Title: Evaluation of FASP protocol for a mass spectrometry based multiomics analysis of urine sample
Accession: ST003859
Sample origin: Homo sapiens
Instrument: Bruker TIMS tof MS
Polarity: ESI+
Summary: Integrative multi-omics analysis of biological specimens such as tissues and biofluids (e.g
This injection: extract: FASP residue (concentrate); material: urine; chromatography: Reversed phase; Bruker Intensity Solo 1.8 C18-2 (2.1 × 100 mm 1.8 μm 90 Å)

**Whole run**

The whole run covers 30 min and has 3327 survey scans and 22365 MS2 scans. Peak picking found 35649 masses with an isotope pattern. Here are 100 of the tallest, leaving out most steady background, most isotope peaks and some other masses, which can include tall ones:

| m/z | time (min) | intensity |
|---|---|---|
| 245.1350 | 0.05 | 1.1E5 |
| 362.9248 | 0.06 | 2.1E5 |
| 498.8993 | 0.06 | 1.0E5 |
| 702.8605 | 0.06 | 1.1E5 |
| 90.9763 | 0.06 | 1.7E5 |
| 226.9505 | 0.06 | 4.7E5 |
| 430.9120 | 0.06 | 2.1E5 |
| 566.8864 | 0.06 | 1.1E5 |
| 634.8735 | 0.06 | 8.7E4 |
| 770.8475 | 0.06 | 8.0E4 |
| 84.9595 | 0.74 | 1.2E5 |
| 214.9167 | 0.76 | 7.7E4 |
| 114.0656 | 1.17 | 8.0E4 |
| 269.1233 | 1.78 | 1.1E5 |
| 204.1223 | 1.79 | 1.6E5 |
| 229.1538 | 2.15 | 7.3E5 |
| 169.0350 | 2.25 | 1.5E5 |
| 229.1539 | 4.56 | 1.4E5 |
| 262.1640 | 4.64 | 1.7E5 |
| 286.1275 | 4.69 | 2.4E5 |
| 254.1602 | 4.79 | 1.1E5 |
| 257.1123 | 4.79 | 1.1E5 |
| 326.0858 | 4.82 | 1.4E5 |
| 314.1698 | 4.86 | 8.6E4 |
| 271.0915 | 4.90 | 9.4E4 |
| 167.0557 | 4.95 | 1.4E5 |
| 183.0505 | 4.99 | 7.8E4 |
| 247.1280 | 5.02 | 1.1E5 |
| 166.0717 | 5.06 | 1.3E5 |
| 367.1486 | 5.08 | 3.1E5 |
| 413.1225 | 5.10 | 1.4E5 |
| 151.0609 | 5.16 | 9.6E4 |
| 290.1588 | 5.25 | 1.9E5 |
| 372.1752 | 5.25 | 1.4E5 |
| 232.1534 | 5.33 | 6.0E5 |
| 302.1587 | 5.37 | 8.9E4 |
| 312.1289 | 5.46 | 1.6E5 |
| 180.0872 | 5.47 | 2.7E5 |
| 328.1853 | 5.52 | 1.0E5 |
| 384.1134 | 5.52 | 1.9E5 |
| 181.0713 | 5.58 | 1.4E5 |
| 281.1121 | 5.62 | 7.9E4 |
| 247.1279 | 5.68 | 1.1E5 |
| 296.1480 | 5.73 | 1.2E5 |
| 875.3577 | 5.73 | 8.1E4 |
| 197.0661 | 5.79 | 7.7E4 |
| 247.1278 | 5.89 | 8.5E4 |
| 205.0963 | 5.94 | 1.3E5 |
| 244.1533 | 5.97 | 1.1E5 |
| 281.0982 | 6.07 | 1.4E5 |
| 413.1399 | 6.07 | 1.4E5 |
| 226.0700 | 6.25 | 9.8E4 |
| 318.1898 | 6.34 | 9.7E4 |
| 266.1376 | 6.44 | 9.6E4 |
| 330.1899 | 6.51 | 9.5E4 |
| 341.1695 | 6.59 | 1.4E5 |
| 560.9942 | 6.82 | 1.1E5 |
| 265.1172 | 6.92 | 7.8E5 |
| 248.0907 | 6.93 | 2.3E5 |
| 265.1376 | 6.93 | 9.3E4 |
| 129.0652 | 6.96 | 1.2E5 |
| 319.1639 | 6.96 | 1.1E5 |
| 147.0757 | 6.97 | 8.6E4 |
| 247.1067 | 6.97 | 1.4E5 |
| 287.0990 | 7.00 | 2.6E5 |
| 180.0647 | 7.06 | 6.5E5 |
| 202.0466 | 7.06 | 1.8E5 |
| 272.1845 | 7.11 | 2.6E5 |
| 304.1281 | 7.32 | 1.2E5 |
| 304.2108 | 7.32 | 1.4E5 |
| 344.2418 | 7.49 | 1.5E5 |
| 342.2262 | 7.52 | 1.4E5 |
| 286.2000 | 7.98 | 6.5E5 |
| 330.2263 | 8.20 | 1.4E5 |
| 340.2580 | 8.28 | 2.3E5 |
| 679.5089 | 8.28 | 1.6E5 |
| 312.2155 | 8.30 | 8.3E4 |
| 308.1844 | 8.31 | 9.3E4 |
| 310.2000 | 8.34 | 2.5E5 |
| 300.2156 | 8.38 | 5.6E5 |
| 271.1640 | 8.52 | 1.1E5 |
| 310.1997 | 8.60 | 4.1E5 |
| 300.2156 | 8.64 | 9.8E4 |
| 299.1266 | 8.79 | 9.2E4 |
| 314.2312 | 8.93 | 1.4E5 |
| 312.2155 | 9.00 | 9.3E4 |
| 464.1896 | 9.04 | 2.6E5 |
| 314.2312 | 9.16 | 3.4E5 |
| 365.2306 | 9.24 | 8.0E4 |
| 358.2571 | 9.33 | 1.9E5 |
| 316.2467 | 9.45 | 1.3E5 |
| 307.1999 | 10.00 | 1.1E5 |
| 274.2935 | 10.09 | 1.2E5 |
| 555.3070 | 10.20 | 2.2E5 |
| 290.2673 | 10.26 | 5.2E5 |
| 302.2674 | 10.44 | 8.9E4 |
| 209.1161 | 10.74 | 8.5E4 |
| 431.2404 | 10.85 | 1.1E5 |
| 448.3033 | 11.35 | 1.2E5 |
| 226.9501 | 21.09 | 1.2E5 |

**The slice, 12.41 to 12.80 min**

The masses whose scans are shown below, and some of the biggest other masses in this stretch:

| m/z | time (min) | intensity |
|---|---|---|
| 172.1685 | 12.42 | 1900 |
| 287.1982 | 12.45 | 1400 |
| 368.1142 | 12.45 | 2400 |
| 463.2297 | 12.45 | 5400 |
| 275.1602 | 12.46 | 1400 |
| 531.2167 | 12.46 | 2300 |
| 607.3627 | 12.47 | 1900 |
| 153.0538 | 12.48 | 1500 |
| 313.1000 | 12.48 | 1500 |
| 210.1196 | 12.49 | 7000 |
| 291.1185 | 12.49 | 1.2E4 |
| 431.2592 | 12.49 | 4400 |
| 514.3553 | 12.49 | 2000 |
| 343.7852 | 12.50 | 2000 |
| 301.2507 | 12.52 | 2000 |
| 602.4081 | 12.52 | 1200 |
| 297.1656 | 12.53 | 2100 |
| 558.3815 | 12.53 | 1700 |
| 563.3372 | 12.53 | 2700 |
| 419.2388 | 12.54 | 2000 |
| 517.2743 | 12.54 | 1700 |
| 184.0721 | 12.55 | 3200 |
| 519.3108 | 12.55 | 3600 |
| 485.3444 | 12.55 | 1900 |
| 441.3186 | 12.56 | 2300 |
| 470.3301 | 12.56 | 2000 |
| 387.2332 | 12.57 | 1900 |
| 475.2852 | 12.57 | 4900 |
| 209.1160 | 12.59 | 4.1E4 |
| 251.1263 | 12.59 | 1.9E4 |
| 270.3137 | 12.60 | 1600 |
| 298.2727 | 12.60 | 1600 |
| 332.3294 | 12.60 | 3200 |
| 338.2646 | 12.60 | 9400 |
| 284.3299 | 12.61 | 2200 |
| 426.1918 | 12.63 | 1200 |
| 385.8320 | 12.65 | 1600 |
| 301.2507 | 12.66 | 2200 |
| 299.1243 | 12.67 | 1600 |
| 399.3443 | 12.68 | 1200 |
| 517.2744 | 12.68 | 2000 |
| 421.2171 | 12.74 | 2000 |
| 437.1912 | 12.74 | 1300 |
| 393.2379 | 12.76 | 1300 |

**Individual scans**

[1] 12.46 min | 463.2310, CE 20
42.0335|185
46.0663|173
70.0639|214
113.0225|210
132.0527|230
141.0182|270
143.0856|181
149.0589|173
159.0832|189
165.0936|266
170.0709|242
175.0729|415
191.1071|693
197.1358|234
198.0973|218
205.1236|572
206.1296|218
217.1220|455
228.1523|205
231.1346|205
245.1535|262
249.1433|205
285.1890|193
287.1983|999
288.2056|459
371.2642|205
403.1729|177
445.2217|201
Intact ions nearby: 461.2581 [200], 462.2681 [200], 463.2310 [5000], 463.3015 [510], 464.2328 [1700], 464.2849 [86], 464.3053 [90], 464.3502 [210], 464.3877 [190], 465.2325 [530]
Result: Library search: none. Tentative formulas, best first: C18H35N6O6S+ 0.27. Losses from the precursor: H2O to 445.2217. By mass alone: 170.0709 C10H8N3+, 143.0856 C11H11+, 141.0182 C6H5O4+, 113.0225 C5H5O3+, 42.0335 C2H4N+.

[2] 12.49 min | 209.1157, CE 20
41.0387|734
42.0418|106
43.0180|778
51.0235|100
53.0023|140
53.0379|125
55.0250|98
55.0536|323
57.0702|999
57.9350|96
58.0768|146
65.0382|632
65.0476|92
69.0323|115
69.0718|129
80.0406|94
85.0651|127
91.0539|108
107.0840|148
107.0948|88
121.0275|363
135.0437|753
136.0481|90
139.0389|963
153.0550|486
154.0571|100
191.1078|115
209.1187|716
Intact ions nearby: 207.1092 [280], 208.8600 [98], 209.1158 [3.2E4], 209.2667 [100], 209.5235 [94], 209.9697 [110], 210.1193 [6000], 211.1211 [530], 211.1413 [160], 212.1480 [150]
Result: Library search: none. Tentative formulas, best first: C12H17O3+ 0.89. Under C12H17O3+: fragment formulas: 153.0550 C8H9O3+, 139.0389 C7H7O3+, 135.0437 C8H7O2+, 121.0275 C7H5O2+, 91.0539 C7H7+, 85.0651 C5H9O+, 69.0323 C4H5O+, 65.0382 C5H5+, 57.0702 C4H9+, 55.0536 C4H7+, 53.0379 C4H5+, 53.0023 C3HO+, 51.0235 C4H3+, 43.0180 C2H3O+, 41.0387 C3H5+.

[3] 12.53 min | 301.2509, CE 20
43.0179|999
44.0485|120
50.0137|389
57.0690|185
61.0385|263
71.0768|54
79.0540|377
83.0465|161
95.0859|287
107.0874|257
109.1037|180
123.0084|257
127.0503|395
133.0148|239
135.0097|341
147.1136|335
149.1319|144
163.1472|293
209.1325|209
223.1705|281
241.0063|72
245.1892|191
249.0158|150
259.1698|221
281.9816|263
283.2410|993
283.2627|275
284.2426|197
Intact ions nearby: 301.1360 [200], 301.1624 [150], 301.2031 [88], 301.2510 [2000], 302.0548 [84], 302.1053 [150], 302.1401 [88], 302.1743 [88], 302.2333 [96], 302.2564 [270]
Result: Tentative composition C21H33O+.

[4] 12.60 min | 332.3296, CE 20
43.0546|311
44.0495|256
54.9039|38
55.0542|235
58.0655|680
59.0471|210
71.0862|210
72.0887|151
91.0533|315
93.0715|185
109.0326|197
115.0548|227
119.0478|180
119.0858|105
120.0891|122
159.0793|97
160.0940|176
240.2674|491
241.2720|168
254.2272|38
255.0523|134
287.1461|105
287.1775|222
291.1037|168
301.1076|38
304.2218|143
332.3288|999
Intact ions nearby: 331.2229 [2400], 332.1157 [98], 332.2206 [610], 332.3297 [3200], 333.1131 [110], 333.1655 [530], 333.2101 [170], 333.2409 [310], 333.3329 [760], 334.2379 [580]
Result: [M]+ of C23H42N; a weak lead is Benzyl-dimethyl-tetradecylammonium, CCCCCCCCCCCCCC[N+](C)(C)Cc1ccccc1 or something close to it. (p = 0.56).
Assigned peaks: 43.0546 C3H7+ | 44.0495 C2H6N+ | 55.0542 C4H7+ | 58.0655 C3H8N+ | 71.0862 C5H11+ | 91.0533 C7H7+ | 119.0858 C9H11+ | 240.2674 C16H34N+ (loss of C7H8) | 332.3288 C23H42N+ (precursor)

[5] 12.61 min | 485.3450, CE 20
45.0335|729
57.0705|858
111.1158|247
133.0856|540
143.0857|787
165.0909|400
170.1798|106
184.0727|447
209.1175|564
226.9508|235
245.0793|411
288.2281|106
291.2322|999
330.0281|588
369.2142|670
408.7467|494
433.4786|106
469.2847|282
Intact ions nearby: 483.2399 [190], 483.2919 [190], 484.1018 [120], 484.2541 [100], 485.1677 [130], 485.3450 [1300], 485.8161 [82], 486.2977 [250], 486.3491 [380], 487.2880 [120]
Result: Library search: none. Formula: undetermined. By mass alone: 165.0909 C10H13O2+, 133.0856 C6H13O3+, 111.1158 C8H15+, 45.0335 C2H5O+. Possible markers: 133.0856 (polyethylene glycol unit).

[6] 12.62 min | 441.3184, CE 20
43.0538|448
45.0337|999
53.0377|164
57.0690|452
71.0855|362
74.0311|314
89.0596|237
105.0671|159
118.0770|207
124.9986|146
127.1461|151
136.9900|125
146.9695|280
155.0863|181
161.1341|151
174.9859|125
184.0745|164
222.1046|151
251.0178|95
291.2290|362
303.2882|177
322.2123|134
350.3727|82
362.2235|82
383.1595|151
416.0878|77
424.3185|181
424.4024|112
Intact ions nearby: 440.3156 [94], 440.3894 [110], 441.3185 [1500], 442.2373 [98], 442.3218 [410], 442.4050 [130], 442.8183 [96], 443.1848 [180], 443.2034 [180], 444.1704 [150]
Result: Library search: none. Formula: undetermined. By mass alone: 89.0596 C4H9O2+, 71.0855 C5H11+, 45.0337 C2H5O+, 43.0538 C3H7+. Possible markers: 89.0596 (polyethylene glycol unit).

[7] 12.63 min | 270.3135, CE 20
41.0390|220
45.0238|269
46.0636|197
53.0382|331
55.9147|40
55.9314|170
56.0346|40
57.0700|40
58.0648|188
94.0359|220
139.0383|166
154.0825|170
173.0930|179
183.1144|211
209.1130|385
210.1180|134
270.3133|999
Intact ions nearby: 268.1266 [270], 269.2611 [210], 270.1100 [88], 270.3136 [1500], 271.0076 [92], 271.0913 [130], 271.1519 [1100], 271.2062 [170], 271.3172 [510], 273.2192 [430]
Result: Ion formula C18H40N+; adduct and structure open. This scan alone may not settle the call. Much of the strong signal is not assigned to this ion.

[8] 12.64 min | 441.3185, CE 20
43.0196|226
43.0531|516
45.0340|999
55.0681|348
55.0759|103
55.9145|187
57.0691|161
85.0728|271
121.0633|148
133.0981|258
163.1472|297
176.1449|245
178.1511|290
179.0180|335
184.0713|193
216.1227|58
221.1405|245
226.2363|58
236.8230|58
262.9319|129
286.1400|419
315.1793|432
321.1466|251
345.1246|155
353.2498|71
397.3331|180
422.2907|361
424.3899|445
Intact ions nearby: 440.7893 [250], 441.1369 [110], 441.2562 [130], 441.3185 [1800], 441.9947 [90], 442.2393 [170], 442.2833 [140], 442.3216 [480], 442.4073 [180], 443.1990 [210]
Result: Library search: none. Formula: undetermined. By mass alone: 163.1472 C12H19+, 57.0691 C4H9+.

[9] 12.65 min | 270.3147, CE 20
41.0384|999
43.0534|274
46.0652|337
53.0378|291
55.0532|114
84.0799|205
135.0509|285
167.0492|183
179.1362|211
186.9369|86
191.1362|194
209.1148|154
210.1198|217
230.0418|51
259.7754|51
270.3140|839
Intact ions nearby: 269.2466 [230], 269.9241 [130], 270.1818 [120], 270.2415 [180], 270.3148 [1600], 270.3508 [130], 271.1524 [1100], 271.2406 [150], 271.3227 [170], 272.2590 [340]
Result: Ion formula C18H40N+; adduct and structure open.

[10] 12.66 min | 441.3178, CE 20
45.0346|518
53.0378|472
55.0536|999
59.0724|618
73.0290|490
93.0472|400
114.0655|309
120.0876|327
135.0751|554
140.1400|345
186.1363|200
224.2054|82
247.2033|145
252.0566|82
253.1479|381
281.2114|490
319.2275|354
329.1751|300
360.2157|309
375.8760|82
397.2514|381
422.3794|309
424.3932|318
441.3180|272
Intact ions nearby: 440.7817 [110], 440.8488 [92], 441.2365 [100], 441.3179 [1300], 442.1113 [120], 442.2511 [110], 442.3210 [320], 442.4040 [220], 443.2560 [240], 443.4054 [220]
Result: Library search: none. Formula: undetermined. By mass alone: 114.0655 C4H8N3O+, 55.0536 C4H7+, 53.0378 C4H5+.

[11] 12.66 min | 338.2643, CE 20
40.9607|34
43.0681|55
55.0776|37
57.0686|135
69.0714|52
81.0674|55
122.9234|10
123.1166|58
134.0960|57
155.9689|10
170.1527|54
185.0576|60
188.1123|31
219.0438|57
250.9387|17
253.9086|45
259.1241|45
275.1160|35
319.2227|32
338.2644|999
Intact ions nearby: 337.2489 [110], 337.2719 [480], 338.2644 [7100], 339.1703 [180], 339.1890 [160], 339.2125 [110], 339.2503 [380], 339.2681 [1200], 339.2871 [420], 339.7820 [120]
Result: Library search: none. Formula: undetermined. By mass alone: 134.0960 C9H12N+, 123.1166 C9H15+.

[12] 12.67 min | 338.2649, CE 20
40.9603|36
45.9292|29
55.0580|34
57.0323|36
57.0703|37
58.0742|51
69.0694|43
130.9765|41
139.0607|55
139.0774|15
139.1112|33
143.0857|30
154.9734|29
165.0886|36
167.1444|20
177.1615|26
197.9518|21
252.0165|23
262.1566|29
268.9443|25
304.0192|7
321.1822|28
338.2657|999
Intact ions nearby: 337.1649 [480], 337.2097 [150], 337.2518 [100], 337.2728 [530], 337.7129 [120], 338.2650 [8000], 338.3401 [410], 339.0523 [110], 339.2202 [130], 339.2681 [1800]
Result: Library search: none. Formula: undetermined. By mass alone: 139.0607 C5H7N4O+, 69.0694 C5H9+.

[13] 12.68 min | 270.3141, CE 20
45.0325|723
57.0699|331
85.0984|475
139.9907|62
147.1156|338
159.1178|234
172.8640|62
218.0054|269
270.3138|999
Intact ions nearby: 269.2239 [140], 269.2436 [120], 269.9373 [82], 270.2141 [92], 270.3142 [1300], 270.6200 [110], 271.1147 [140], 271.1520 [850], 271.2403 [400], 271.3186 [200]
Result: Tentative composition C18H40N+. Much of the strong signal is not assigned to this ion.

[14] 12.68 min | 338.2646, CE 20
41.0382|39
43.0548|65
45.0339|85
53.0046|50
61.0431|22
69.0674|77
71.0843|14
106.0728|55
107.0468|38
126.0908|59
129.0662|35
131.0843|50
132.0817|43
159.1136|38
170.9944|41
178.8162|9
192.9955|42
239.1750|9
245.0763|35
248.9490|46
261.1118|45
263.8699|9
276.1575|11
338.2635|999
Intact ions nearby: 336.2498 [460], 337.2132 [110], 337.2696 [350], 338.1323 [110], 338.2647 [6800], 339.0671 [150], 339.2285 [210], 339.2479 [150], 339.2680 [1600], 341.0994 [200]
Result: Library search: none. Formula: undetermined. By mass alone: 126.0908 C7H12NO+, 45.0339 C2H5O+, 41.0382 C3H5+.

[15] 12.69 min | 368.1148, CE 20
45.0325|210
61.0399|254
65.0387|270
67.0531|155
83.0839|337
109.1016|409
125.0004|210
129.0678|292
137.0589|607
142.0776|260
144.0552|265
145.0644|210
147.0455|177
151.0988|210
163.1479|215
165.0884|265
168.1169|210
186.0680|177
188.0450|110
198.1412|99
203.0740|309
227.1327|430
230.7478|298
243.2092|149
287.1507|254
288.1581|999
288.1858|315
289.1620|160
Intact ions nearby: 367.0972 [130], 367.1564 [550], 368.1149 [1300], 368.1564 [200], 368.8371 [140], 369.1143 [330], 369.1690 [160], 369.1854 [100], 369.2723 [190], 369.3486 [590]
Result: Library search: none. Formula: undetermined. Losses from the precursor: SO3 to 288.1581. By mass alone: 163.1479 C12H19+, 144.0552 C8H6N3+, 65.0387 C5H5+.

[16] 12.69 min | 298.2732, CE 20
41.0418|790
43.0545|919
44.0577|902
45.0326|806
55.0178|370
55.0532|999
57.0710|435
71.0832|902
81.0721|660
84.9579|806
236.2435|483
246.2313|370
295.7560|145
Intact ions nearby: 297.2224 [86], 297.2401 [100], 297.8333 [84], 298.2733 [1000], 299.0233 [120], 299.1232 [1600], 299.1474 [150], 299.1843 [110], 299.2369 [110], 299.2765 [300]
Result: Tentative composition C18H36NO2+. Much of the strong signal is not assigned to this ion.

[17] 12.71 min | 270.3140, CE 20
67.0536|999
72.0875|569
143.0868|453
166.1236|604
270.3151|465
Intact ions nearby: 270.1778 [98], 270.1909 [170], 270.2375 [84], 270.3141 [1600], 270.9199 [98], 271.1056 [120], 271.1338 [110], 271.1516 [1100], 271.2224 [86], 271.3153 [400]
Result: Tentative composition C18H40N+.

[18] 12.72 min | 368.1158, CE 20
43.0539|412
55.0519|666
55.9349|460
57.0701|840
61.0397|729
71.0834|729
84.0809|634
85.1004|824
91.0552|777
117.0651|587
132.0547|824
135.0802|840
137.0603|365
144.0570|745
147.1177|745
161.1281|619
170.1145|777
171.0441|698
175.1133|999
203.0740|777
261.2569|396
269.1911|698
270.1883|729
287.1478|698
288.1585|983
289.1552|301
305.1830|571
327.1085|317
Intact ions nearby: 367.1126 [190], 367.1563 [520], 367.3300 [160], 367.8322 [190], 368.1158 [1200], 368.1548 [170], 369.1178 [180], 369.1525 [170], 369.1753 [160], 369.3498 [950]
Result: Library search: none. Formula: undetermined. Losses from the precursor: SO3 to 288.1585. By mass alone: 161.1281 C7H17N2O2+, 135.0802 C9H11O+, 132.0547 C7H6N3+, 117.0651 C4H9N2O2+, 85.1004 C6H13+, 84.0809 C5H10N+, 57.0701 C4H9+, 43.0539 C3H7+. Possible markers: 84.0809 (lysine or pipecolate immonium).

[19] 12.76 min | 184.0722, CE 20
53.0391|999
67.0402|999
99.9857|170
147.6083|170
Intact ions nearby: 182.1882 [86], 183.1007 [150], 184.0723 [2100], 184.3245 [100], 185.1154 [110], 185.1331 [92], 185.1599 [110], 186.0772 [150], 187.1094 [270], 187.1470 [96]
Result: Ion formula C5H15NO4P+; adduct and structure open. May be an in-source fragment.

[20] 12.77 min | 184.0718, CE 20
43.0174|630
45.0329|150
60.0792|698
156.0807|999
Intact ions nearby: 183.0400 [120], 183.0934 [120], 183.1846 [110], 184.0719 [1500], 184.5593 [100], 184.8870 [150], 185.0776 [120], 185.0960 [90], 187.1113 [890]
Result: Tentative composition C5H15NO4P+. May be an in-source fragment.

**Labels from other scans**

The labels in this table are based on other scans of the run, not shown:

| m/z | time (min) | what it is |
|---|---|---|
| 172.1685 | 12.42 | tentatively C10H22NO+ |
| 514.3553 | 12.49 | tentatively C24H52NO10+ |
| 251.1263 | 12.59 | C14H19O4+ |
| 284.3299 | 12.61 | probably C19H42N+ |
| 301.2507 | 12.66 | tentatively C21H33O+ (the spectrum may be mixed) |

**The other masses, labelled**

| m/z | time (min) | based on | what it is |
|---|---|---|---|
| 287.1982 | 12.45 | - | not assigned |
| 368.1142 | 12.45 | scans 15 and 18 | not assigned |
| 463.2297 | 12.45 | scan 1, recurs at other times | not assigned (perhaps background, or a peak's tail) |
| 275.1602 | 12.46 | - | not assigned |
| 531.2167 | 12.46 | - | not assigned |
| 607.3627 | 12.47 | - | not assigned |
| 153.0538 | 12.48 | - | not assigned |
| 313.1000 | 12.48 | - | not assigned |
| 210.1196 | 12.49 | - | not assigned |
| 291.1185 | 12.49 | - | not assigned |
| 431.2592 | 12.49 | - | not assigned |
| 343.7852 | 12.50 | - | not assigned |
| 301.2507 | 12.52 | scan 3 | tentatively C21H33O+ |
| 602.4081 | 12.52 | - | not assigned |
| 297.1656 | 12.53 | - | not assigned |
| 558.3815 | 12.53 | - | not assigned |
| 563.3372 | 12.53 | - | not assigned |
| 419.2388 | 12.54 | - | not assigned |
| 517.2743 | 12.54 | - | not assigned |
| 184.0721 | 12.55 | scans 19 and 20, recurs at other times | probably C5H15NO4P+ (perhaps background, or a peak's tail) |
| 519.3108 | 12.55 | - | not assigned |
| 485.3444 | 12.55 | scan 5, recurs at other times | not assigned (perhaps background, or a peak's tail) |
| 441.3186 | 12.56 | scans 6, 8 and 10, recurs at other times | not assigned (perhaps background, or a peak's tail) |
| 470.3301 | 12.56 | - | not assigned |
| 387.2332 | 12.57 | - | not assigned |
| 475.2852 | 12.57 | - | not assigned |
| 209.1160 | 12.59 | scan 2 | not assigned |
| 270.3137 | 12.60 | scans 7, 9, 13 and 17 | probably C18H40N+ (the spectrum may be mixed) |
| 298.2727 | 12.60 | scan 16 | tentatively C18H36NO2+ (the spectrum may be mixed) |
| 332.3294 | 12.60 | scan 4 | tentatively Benzyl-dimethyl-tetradecylammonium or an isomer, C23H42N [M]+, usually a lab contaminant |
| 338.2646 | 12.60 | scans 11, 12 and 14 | not assigned |
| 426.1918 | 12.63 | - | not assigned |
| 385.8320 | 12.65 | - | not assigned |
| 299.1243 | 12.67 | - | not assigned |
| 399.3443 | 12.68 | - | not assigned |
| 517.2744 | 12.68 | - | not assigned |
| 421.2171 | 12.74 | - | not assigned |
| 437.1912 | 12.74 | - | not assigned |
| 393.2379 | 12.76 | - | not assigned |